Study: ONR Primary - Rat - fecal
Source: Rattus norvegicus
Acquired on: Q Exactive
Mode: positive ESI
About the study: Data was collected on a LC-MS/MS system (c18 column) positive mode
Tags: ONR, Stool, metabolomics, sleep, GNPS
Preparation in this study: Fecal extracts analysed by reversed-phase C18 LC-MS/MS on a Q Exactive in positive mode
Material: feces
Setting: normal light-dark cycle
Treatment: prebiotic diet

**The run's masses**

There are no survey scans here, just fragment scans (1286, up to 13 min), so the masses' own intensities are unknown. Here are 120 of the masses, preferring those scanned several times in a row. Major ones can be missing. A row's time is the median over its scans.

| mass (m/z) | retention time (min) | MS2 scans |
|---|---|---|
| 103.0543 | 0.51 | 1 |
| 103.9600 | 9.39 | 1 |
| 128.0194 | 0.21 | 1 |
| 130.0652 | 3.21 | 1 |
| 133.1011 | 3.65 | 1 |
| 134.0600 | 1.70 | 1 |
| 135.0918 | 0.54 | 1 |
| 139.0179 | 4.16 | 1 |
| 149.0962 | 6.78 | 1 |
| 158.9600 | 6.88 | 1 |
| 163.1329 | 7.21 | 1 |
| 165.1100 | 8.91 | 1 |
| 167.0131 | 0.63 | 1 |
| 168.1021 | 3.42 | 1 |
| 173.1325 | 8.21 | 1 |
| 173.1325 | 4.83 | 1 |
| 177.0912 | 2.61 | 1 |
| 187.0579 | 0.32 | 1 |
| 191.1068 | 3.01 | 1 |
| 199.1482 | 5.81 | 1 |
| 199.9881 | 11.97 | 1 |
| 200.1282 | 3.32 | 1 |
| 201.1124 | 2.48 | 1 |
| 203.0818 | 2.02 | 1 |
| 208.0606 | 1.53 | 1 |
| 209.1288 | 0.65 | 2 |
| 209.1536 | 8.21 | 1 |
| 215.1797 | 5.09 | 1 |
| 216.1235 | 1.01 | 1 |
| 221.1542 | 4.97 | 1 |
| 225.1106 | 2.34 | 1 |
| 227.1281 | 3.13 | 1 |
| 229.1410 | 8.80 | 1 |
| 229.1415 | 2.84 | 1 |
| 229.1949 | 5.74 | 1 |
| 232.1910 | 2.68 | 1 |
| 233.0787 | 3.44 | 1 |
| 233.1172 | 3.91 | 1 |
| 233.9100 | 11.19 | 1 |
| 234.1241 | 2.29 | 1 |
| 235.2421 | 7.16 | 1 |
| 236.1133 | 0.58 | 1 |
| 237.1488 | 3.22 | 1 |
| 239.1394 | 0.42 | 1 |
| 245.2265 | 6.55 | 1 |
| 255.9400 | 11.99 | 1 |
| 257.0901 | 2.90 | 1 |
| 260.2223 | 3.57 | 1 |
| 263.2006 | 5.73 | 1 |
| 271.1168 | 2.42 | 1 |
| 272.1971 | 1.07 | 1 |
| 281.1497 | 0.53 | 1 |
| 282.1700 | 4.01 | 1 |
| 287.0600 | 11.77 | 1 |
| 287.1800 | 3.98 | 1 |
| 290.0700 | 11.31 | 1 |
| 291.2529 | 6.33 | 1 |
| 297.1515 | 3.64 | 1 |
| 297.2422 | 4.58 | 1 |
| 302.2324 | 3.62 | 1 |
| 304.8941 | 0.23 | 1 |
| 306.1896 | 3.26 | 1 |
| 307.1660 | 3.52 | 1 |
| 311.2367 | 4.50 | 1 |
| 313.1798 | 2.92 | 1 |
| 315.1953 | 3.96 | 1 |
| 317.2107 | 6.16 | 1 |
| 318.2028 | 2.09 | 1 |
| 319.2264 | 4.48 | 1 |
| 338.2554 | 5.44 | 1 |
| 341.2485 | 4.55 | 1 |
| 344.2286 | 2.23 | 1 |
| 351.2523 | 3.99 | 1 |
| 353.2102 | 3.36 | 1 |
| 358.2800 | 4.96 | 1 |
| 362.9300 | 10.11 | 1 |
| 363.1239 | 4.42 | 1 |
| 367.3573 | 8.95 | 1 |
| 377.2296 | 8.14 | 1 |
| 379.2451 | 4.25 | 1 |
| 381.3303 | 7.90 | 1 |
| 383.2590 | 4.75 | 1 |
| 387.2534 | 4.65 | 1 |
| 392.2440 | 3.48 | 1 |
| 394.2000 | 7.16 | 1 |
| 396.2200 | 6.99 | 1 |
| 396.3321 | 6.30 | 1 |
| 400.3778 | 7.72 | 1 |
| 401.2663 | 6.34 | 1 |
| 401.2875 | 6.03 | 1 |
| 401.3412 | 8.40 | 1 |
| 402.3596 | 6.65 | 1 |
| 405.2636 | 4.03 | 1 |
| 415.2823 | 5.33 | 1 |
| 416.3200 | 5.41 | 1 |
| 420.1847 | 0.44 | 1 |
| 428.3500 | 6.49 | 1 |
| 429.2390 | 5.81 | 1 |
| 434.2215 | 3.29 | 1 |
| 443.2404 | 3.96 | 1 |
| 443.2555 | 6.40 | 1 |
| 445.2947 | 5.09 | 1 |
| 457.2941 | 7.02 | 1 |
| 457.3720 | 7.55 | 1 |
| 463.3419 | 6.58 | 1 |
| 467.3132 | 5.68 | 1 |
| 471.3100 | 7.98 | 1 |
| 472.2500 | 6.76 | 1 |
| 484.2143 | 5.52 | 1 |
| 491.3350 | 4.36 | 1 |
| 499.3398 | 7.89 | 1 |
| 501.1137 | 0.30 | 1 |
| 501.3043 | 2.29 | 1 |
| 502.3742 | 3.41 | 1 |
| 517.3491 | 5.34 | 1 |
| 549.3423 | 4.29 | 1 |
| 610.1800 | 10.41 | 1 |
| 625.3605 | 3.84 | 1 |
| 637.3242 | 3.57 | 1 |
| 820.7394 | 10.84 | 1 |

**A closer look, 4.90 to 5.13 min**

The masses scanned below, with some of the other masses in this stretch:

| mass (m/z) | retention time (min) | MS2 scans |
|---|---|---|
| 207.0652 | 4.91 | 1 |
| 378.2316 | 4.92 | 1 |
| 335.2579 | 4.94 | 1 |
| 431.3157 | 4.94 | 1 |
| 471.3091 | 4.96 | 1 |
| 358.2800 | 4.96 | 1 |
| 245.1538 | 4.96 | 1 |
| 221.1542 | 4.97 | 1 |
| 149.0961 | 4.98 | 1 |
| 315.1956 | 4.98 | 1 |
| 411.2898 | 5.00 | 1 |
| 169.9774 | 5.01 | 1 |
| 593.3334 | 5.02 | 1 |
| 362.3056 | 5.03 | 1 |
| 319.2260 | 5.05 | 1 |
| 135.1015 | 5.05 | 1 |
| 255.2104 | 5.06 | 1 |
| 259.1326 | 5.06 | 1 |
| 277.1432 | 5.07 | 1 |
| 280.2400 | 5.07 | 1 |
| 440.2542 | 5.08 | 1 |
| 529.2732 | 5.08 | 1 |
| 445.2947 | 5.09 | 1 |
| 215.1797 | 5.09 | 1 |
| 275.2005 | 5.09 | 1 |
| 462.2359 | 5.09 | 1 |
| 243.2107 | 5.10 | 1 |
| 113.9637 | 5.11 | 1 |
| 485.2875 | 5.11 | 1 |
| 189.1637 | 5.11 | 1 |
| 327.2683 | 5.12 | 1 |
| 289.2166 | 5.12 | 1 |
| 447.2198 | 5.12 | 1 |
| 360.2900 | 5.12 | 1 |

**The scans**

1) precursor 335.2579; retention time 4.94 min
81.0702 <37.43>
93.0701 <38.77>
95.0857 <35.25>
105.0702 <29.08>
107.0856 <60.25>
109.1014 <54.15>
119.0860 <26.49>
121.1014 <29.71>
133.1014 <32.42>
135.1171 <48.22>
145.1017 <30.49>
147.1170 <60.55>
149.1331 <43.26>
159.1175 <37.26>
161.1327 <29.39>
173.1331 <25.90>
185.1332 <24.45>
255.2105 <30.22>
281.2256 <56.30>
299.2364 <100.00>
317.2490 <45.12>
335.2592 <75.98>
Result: Tentative: 11-Keto-pregnanediol (C21H34O3, [M+H]+), CC(O)C1CCC2C3CCC4CC(O)CCC4(C)C3C(=O)CC12C, or a close isomer.
Fragment ions:
- 95.0857 C7H11+
- 105.0702 C8H9+
- 107.0856 C8H11+
- 109.1014 C8H13+
- 119.0860 C9H11+
- 121.1014 C9H13+
- 133.1014 C10H13+
- 135.1171 C10H15+
- 145.1017 C11H13+
- 147.1170 C11H15+
- 149.1331 C11H17+
- 159.1175 C12H15+
- 161.1327 C12H17+
- 173.1331 C13H17+
- 255.2105 C19H27+
- 281.2256 C21H29+ (loss of 3 H2O)
- 299.2364 C21H31O+ (loss of 2 H2O)
- 317.2490 C21H33O2+ (loss of H2O)
- 335.2592 C21H35O3+ (precursor)

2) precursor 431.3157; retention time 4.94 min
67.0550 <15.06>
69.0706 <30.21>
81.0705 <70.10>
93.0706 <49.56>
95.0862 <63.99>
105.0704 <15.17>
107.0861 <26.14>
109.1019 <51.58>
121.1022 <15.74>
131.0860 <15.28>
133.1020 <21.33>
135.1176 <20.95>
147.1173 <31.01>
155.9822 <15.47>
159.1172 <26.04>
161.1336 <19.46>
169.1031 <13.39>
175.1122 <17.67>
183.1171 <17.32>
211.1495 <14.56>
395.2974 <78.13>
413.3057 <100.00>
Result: Ion formula C27H43O4+; adduct and structure open. (p = 1.00).
Fragment ions:
- 67.0550 C5H7+
- 69.0706 C5H9+
- 81.0705 C6H9+
- 93.0706 C7H9+
- 95.0862 C7H11+
- 105.0704 C8H9+
- 107.0861 C8H11+
- 109.1019 C8H13+
- 121.1022 C9H13+
- 131.0860 C10H11+
- 133.1020 C10H13+
- 135.1176 C10H15+
- 147.1173 C11H15+
- 159.1172 C12H15+
- 161.1336 C12H17+
- 175.1122 C12H15O+
- 183.1171 C14H15+
- 413.3057 C27H41O3+ (loss of H2O)

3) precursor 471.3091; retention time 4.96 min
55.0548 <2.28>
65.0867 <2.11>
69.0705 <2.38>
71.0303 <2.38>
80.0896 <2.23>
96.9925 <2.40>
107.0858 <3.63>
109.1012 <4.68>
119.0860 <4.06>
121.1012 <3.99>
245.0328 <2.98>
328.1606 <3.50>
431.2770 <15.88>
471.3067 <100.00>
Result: Ion C27H44NaO5+, likely [M+Na]+ of C27H44O5; structure open. A better scan would help confirm this. (p = 0.80).
Fragment ions:
- 55.0548 C4H7+
- 69.0705 C5H9+
- 96.9925 C4HO3+
- 107.0858 C8H11+
- 109.1012 C8H13+
- 119.0860 C9H11+
- 121.1012 C9H13+
- 431.2770 C24H40NaO5+ (loss of C3H4)
- 471.3067 C27H44NaO5+ (precursor)

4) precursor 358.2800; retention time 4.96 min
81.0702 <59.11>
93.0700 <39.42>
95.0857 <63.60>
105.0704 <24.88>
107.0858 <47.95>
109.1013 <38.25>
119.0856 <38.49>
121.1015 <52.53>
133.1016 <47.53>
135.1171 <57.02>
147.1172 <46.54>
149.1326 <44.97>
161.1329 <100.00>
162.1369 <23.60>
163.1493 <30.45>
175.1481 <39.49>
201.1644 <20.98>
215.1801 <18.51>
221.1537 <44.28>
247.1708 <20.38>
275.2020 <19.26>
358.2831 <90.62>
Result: By mass alone: 149.1326 C11H17+, 147.1172 C11H15+, 135.1171 C10H15+, 133.1016 C10H13+, 121.1015 C9H13+, 119.0856 C9H11+, 109.1013 C8H13+, 107.0858 C8H11+, 105.0704 C8H9+, 95.0857 C7H11+, 93.0700 C7H9+, 81.0702 C6H9+. No formula scored well. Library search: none.

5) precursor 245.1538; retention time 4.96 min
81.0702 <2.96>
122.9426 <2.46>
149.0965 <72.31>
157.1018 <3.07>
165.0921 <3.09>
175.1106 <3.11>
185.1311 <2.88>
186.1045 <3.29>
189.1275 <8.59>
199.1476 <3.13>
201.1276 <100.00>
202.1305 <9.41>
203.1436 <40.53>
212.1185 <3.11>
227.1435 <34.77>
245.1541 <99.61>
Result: Ion formula C16H21O2+; adduct and structure open. (p = 1.00). Likely class: Benzopyrans.
Fragment ions:
- 149.0965 C10H13O+ (loss of C6H8O)
- 189.1275 C13H17O+ (loss of C3H4O)
- 201.1276 C14H17O+ (loss of C2H4O)
- 203.1436 C14H19O+ (loss of C2H2O)
- 227.1435 C16H19O+ (loss of H2O)
- 245.1541 C16H21O2+ (precursor)

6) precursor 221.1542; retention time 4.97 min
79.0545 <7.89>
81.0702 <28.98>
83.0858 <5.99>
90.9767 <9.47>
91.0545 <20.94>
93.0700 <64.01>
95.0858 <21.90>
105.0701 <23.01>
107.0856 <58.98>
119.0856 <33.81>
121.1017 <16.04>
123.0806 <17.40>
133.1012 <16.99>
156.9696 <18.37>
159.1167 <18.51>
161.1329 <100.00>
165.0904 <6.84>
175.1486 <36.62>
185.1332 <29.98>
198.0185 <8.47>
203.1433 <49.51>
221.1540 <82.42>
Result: Ion formula C14H21O2+; adduct and structure open. (p = 1.00).
Fragment ions:
- 79.0545 C6H7+
- 81.0702 C6H9+
- 83.0858 C6H11+
- 91.0545 C7H7+
- 93.0700 C7H9+
- 95.0858 C7H11+
- 105.0701 C8H9+
- 107.0856 C8H11+
- 119.0856 C9H11+
- 121.1017 C9H13+
- 123.0806 C8H11O+ (loss of C6H10O)
- 133.1012 C10H13+ (loss of C4H8O2)
- 159.1167 C12H15+ (loss of C2H6O2)
- 161.1329 C12H17+ (loss of C2H4O2)
- 165.0904 C10H13O2+ (loss of C4H8)
- 175.1486 C13H19+ (loss of CH2O2)
- 185.1332 C14H17+ (loss of 2 H2O)
- 203.1433 C14H19O+ (loss of H2O)
- 221.1540 C14H21O2+ (precursor)

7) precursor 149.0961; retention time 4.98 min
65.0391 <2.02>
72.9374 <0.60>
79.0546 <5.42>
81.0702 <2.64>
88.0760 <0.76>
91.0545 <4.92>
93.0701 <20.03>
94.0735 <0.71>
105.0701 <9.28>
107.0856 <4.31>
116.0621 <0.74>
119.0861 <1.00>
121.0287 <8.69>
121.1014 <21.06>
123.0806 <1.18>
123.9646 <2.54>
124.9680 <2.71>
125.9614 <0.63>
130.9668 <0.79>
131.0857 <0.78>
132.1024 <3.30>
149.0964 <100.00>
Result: Ion formula C10H13O+; adduct and structure open. (p = 1.00).
Fragment ions:
- 65.0391 C5H5+ (loss of C5H8O)
- 79.0546 C6H7+ (loss of C4H6O)
- 81.0702 C6H9+ (loss of C4H4O)
- 91.0545 C7H7+ (loss of C3H6O)
- 93.0701 C7H9+ (loss of C3H4O)
- 105.0701 C8H9+ (loss of C2H4O)
- 107.0856 C8H11+ (loss of C2H2O)
- 119.0861 C9H11+ (loss of CH2O)
- 121.1014 C9H13+ (loss of CO)
- 123.0806 C8H11O+ (loss of C2H2)
- 149.0964 C10H13O+ (precursor)

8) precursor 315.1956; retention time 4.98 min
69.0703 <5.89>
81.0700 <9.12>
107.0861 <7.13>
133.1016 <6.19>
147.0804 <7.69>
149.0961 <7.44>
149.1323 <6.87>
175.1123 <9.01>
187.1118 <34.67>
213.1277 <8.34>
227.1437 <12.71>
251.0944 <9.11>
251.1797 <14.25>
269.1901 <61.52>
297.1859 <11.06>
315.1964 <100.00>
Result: Ion formula C20H27O3+; adduct and structure open. (p = 1.00).
Fragment ions:
- 69.0703 C5H9+
- 81.0700 C6H9+
- 107.0861 C8H11+
- 133.1016 C10H13+
- 147.0804 C10H11O+
- 149.0961 C10H13O+
- 149.1323 C11H17+
- 175.1123 C12H15O+
- 187.1118 C13H15O+
- 213.1277 C15H17O+
- 227.1437 C16H19O+ (loss of C4H8O2)
- 251.1797 C19H23+ (loss of CH2O2 + H2O)
- 269.1901 C19H25O+ (loss of CH2O2)
- 297.1859 C20H25O2+ (loss of H2O)
- 315.1964 C20H27O3+ (precursor)

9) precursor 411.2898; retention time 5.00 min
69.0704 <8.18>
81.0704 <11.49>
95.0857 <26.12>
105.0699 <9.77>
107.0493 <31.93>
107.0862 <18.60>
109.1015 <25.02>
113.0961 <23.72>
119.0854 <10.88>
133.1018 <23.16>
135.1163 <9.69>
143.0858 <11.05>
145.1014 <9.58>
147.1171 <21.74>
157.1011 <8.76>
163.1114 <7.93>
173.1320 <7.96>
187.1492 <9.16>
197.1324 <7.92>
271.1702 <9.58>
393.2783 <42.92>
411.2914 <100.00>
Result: Ion formula C27H39O3+; adduct and structure open. (p = 0.99).
Fragment ions:
- 69.0704 C5H9+
- 81.0704 C6H9+
- 95.0857 C7H11+
- 105.0699 C8H9+
- 107.0493 C7H7O+
- 107.0862 C8H11+
- 109.1015 C8H13+
- 113.0961 C7H13O+
- 119.0854 C9H11+
- 133.1018 C10H13+
- 135.1163 C10H15+
- 143.0858 C11H11+
- 145.1014 C11H13+
- 147.1171 C11H15+
- 157.1011 C12H13+
- 163.1114 C11H15O+
- 173.1320 C13H17+
- 187.1492 C14H19+
- 197.1324 C15H17+
- 271.1702 C18H23O2+
- 393.2783 C27H37O2+ (loss of H2O)
- 411.2914 C27H39O3+ (precursor)

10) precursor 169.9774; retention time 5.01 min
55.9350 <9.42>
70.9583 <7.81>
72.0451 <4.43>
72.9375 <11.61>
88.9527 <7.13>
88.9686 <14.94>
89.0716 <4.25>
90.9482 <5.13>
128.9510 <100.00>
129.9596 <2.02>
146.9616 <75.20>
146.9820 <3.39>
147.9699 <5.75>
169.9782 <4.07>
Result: Reads as inorganic or metal-containing ion. (p = 0.80)

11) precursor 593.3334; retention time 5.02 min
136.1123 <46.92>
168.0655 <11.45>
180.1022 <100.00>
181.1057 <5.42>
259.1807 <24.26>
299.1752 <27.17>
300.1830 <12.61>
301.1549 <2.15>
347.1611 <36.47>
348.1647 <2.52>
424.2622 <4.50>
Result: [M+H]+ of C33H44N4O6; best candidate, uncertain: Urobilinogen, CCC1=C(C)C(Cc2[nH]c(Cc3[nH]c(CC4NC(=O)C(C)=C4CC)c(C)c3CCC(=O)O)c(CCC(=O)O)c2C)NC1=O. (p = 0.61).
Structure candidates for C33H44N4O6 [M+H]+, most likely first:
- Urobilinogen, CCC1=C(C)C(Cc2[nH]c(Cc3[nH]c(CC4NC(=O)C(C)=C4CC)c(C)c3CCC(=O)O)c(CCC(=O)O)c2C)NC1=O (61%)
- CCC1=C(C)C(Cc2[nH]c(Cc3[nH]c(CC4NC(=O)C(CC)=C4C)c(C)c3CCC(=O)O)c(CCC(=O)O)c2C)NC1=O (8%)
- other (31%)
Fragment ions:
- 136.1123 C9H14N+
- 168.0655 C8H10NO3+
- 180.1022 C10H14NO2+
- 259.1807 C16H23N2O+
- 299.1752 C18H23N2O2+
- 300.1830 C18H24N2O2+•
- 347.1611 C18H23N2O5+

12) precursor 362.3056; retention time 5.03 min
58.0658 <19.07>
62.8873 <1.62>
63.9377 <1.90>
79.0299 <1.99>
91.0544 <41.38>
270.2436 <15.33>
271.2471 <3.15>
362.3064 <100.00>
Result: Likely C[N+](C)(CCCCCCCCCCCCCC(=O)O)Cc1ccccc1 or a close isomer (C23H40NO2, [M]+). (p = 0.77).
Fragment ions:
- 58.0658 C3H8N+
- 91.0544 C7H7+
- 270.2436 C16H32NO2+ (loss of C7H8)
- 362.3064 C23H40NO2+ (precursor)

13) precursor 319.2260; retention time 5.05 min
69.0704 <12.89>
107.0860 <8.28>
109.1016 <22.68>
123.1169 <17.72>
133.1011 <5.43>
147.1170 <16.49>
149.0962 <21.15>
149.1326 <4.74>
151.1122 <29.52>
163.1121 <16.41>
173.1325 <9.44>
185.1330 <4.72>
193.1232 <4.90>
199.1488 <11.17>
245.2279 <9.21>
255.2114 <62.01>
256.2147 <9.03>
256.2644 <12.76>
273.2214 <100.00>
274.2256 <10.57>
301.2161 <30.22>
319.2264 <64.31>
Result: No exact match. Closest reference: 7-hydroxy-1,4a-dimethyl-9-oxo-7-propan-2-yl-2,3,4,4b,5,6,10,10a-octahydrophenanthrene-1-carboxylic acid, CC(C)C1(O)C=C2C(=O)CC3C(C)(C(=O)O)CCCC3(C)C2CC1 ([M+H-H2O]+ 317.2111), shifted by +2.0157 (+H2). Ion formula C20H31O3+. Reads as two more hydrogens (a reduced form). The link is tentative.
Fragment ions:
- 107.0860 C8H11+
- 109.1016 C8H13+
- 123.1169 C9H15+
- 133.1011 C10H13+
- 147.1170 C11H15+
- 149.0962 C10H13O+
- 149.1326 C11H17+
- 151.1122 C10H15O+
- 163.1121 C11H15O+
- 173.1325 C13H17+
- 199.1488 C15H19+
- 245.2279 C18H29+ (loss of C2H2O3)
- 255.2114 C19H27+ (loss of CH2O2 + H2O)
- 273.2214 C19H29O+ (loss of CH2O2)
- 301.2161 C20H29O2+ (loss of H2O)
- 319.2264 C20H31O3+ (precursor)

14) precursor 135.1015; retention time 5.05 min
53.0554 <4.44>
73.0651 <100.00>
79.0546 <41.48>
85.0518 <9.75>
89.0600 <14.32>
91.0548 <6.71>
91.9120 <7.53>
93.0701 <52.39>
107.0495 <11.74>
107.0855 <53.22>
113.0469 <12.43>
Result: Likely 2-(2-Ethoxyethoxy)ethanol, CCOCCOCCO (C6H14O3, [M+H]+).

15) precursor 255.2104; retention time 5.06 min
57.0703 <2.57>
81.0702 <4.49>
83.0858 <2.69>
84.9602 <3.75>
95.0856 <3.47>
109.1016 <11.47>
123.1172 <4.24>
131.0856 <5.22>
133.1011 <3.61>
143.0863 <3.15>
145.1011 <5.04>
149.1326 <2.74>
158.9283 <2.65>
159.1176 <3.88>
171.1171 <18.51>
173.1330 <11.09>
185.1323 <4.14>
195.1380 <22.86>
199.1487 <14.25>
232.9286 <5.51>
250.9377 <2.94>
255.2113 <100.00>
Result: Ion formula C19H27+; adduct and structure open. A better scan would help confirm this. (p = 0.95).
Fragment ions:
- 57.0703 C4H9+
- 81.0702 C6H9+
- 83.0858 C6H11+
- 95.0856 C7H11+
- 109.1016 C8H13+
- 123.1172 C9H15+
- 131.0856 C10H11+
- 133.1011 C10H13+
- 143.0863 C11H11+
- 145.1011 C11H13+
- 149.1326 C11H17+
- 159.1176 C12H15+ (loss of C7H12)
- 171.1171 C13H15+ (loss of C6H12)
- 173.1330 C13H17+ (loss of C6H10)
- 185.1323 C14H17+ (loss of C5H10)
- 199.1487 C15H19+ (loss of C4H8)
- 255.2113 C19H27+ (precursor)

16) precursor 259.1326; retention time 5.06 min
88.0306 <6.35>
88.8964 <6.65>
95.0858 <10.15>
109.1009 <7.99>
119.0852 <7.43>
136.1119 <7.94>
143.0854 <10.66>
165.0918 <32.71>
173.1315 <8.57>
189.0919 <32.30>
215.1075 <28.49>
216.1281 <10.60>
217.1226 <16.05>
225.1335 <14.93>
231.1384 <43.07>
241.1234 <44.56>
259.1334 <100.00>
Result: Best ion formula, uncertain: C16H19O3+. (p = 0.90).
Fragment ions:
- 88.0306 C7H4+•
- 95.0858 C7H11+
- 109.1009 C8H13+
- 119.0852 C9H11+
- 143.0854 C11H11+
- 165.0918 C10H13O2+ (loss of C6H6O)
- 189.0919 C12H13O2+ (loss of C4H6O)
- 215.1075 C14H15O2+ (loss of C2H4O)
- 217.1226 C14H17O2+ (loss of C2H2O)
- 231.1384 C15H19O2+ (loss of CO)
- 241.1234 C16H17O2+ (loss of H2O)
- 259.1334 C16H19O3+ (precursor)

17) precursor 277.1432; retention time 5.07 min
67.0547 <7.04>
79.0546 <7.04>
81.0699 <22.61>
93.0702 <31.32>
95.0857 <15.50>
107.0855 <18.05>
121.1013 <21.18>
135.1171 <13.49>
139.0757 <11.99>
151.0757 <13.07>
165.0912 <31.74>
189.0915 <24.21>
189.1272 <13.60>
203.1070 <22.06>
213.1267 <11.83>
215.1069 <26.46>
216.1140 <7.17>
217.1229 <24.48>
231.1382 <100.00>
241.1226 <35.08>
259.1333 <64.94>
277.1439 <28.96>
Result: Ion formula C16H21O4+; adduct and structure open. (p = 0.99).
Structure candidates, most likely first:
- CC1=C(C)C(=O)C(CCC2(C)CCC(=O)O2)=C(C)C1=O as [M+H]+ (11%)
- CC(=CCC1=C(C)C(=O)C(C)=C(C)C1=O)CCC(=O)O as [M+H]+ (7%)
- Tocopheronic acid, CC1=C(C)C(=O)C(CCC(C)(O)CCC(=O)O)=C(C)C1=O as [M+H-H2O]+ (6%)
- other (76%)
Fragment ions:
- 67.0547 C5H7+
- 79.0546 C6H7+
- 81.0699 C6H9+
- 93.0702 C7H9+
- 95.0857 C7H11+
- 107.0855 C8H11+
- 121.1013 C9H13+
- 135.1171 C10H15+
- 139.0757 C8H11O2+
- 151.0757 C9H11O2+
- 165.0912 C10H13O2+
- 189.0915 C12H13O2+ (loss of C4H8O2)
- 189.1272 C13H17O+ (loss of C3H4O3)
- 203.1070 C13H15O2+ (loss of C3H6O2)
- 215.1069 C14H15O2+ (loss of C2H6O2)
- 217.1229 C14H17O2+ (loss of C2H4O2)
- 231.1382 C15H19O2+ (loss of CH2O2)
- 241.1226 C16H17O2+ (loss of 2 H2O)
- 259.1333 C16H19O3+ (loss of H2O)
- 277.1439 C16H21O4+ (precursor)

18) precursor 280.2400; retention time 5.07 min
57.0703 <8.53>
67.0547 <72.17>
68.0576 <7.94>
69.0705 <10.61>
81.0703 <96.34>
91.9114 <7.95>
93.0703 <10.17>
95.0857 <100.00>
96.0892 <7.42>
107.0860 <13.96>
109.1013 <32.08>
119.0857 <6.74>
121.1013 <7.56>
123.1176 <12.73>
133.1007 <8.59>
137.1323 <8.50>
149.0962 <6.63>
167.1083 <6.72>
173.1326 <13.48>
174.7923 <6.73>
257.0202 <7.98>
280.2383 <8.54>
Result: By mass alone: 149.0962 C10H13O+, 137.1323 C10H17+, 123.1176 C9H15+, 121.1013 C9H13+, 119.0857 C9H11+, 109.1013 C8H13+, 107.0860 C8H11+, 95.0857 C7H11+, 93.0703 C7H9+, 81.0703 C6H9+, 69.0705 C5H9+, 67.0547 C5H7+, 57.0703 C4H9+. No formula scored well. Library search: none.

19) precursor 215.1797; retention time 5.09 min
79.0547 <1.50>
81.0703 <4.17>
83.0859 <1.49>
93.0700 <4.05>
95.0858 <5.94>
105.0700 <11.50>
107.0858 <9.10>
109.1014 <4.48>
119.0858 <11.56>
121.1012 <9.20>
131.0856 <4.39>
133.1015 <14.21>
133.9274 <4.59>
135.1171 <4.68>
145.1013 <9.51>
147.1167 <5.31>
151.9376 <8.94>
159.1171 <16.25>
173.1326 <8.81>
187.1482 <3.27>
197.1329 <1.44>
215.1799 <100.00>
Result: Ion formula C16H23+; adduct and structure open. May be an in-source fragment. (p = 1.00).
Fragment ions:
- 79.0547 C6H7+
- 81.0703 C6H9+
- 83.0859 C6H11+
- 93.0700 C7H9+
- 95.0858 C7H11+
- 105.0700 C8H9+
- 107.0858 C8H11+
- 109.1014 C8H13+
- 119.0858 C9H11+ (loss of C7H12)
- 121.1012 C9H13+ (loss of C7H10)
- 131.0856 C10H11+ (loss of C6H12)
- 133.1015 C10H13+ (loss of C6H10)
- 135.1171 C10H15+ (loss of C6H8)
- 145.1013 C11H13+ (loss of C5H10)
- 147.1167 C11H15+ (loss of C5H8)
- 159.1171 C12H15+ (loss of C4H8)
- 173.1326 C13H17+ (loss of C3H6)
- 187.1482 C14H19+ (loss of C2H4)
- 215.1799 C16H23+ (precursor)

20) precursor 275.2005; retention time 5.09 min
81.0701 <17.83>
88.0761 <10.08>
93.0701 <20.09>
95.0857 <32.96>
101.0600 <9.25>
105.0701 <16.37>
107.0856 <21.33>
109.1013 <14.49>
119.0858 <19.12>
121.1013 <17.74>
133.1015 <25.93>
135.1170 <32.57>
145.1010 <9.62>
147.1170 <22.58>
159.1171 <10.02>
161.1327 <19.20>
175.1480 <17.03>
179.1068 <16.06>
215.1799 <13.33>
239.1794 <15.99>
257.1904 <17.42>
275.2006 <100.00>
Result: Ion formula C18H27O2+; adduct and structure open. (p = 1.00).
Fragment ions:
- 81.0701 C6H9+
- 93.0701 C7H9+
- 95.0857 C7H11+
- 101.0600 C5H9O2+
- 105.0701 C8H9+
- 107.0856 C8H11+
- 109.1013 C8H13+
- 119.0858 C9H11+
- 121.1013 C9H13+
- 133.1015 C10H13+
- 135.1170 C10H15+
- 145.1010 C11H13+
- 147.1170 C11H15+
- 159.1171 C12H15+
- 161.1327 C12H17+
- 175.1480 C13H19+
- 179.1068 C11H15O2+ (loss of C7H12)
- 215.1799 C16H23+ (loss of C2H4O2)
- 239.1794 C18H23+ (loss of 2 H2O)
- 257.1904 C18H25O+ (loss of H2O)
- 275.2006 C18H27O2+ (precursor)

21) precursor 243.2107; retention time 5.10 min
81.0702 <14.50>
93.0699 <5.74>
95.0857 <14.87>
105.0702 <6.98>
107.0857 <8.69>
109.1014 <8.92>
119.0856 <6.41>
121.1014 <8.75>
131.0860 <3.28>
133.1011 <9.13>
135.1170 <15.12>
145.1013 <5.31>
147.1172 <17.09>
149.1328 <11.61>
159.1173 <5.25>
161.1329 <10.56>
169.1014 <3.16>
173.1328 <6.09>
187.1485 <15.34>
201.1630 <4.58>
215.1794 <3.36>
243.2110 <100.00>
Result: Ion formula C18H27+; adduct and structure open. (p = 1.00).
Fragment ions:
- 81.0702 C6H9+
- 93.0699 C7H9+
- 95.0857 C7H11+
- 105.0702 C8H9+
- 107.0857 C8H11+
- 109.1014 C8H13+
- 119.0856 C9H11+
- 121.1014 C9H13+
- 131.0860 C10H11+
- 133.1011 C10H13+
- 135.1170 C10H15+
- 145.1013 C11H13+ (loss of C7H14)
- 147.1172 C11H15+ (loss of C7H12)
- 149.1328 C11H17+ (loss of C7H10)
- 159.1173 C12H15+ (loss of C6H12)
- 161.1329 C12H17+ (loss of C6H10)
- 173.1328 C13H17+ (loss of C5H10)
- 187.1485 C14H19+ (loss of C4H8)
- 215.1794 C16H23+ (loss of C2H4)
- 243.2110 C18H27+ (precursor)

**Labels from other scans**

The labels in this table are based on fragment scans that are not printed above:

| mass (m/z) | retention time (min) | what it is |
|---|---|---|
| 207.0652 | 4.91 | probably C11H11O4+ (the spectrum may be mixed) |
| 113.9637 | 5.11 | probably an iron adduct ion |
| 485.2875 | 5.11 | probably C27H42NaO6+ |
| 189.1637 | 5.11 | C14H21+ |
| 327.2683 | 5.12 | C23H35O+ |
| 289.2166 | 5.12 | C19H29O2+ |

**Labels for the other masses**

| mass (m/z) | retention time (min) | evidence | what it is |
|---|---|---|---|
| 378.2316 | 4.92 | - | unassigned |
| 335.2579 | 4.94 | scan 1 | tentatively 11-Keto-pregnanediol or an isomer, C21H34O3 [M+H]+ |
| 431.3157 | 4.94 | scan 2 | C27H43O4+ |
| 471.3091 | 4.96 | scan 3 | probably C27H44O5 [M+Na]+ |
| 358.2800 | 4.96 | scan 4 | unassigned |
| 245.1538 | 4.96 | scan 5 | C16H21O2+ |
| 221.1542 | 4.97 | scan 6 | C14H21O2+ |
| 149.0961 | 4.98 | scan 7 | C10H13O+ |
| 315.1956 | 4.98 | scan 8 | C20H27O3+ |
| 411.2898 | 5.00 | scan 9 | C27H39O3+ |
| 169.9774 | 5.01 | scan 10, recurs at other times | probably an inorganic or metal-containing ion (perhaps background, or a peak's tail) |
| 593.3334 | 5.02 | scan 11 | tentatively Urobilinogen, C33H44N4O6 [M+H]+ |
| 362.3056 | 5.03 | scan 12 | likely C[N+](C)(CCCCCCCCCCCCCC(=O)O)Cc1ccccc1 or an isomer, C23H40NO2 [M]+ |
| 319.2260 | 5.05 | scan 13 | C20H31O3+ |
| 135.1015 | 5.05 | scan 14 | likely 2-(2-Ethoxyethoxy)ethanol, C6H14O3 [M+H]+, usually a lab contaminant |
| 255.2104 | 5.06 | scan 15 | probably C19H27+ |
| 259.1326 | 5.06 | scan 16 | tentatively C16H19O3+ |
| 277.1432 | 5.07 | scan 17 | C16H21O4+ |
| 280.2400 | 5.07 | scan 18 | unassigned |
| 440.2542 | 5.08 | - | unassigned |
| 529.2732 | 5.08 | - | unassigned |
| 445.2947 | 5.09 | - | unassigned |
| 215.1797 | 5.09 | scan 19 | C16H23+ |
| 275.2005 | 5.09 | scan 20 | C18H27O2+ |
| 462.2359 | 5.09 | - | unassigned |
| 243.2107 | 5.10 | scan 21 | C18H27+ |
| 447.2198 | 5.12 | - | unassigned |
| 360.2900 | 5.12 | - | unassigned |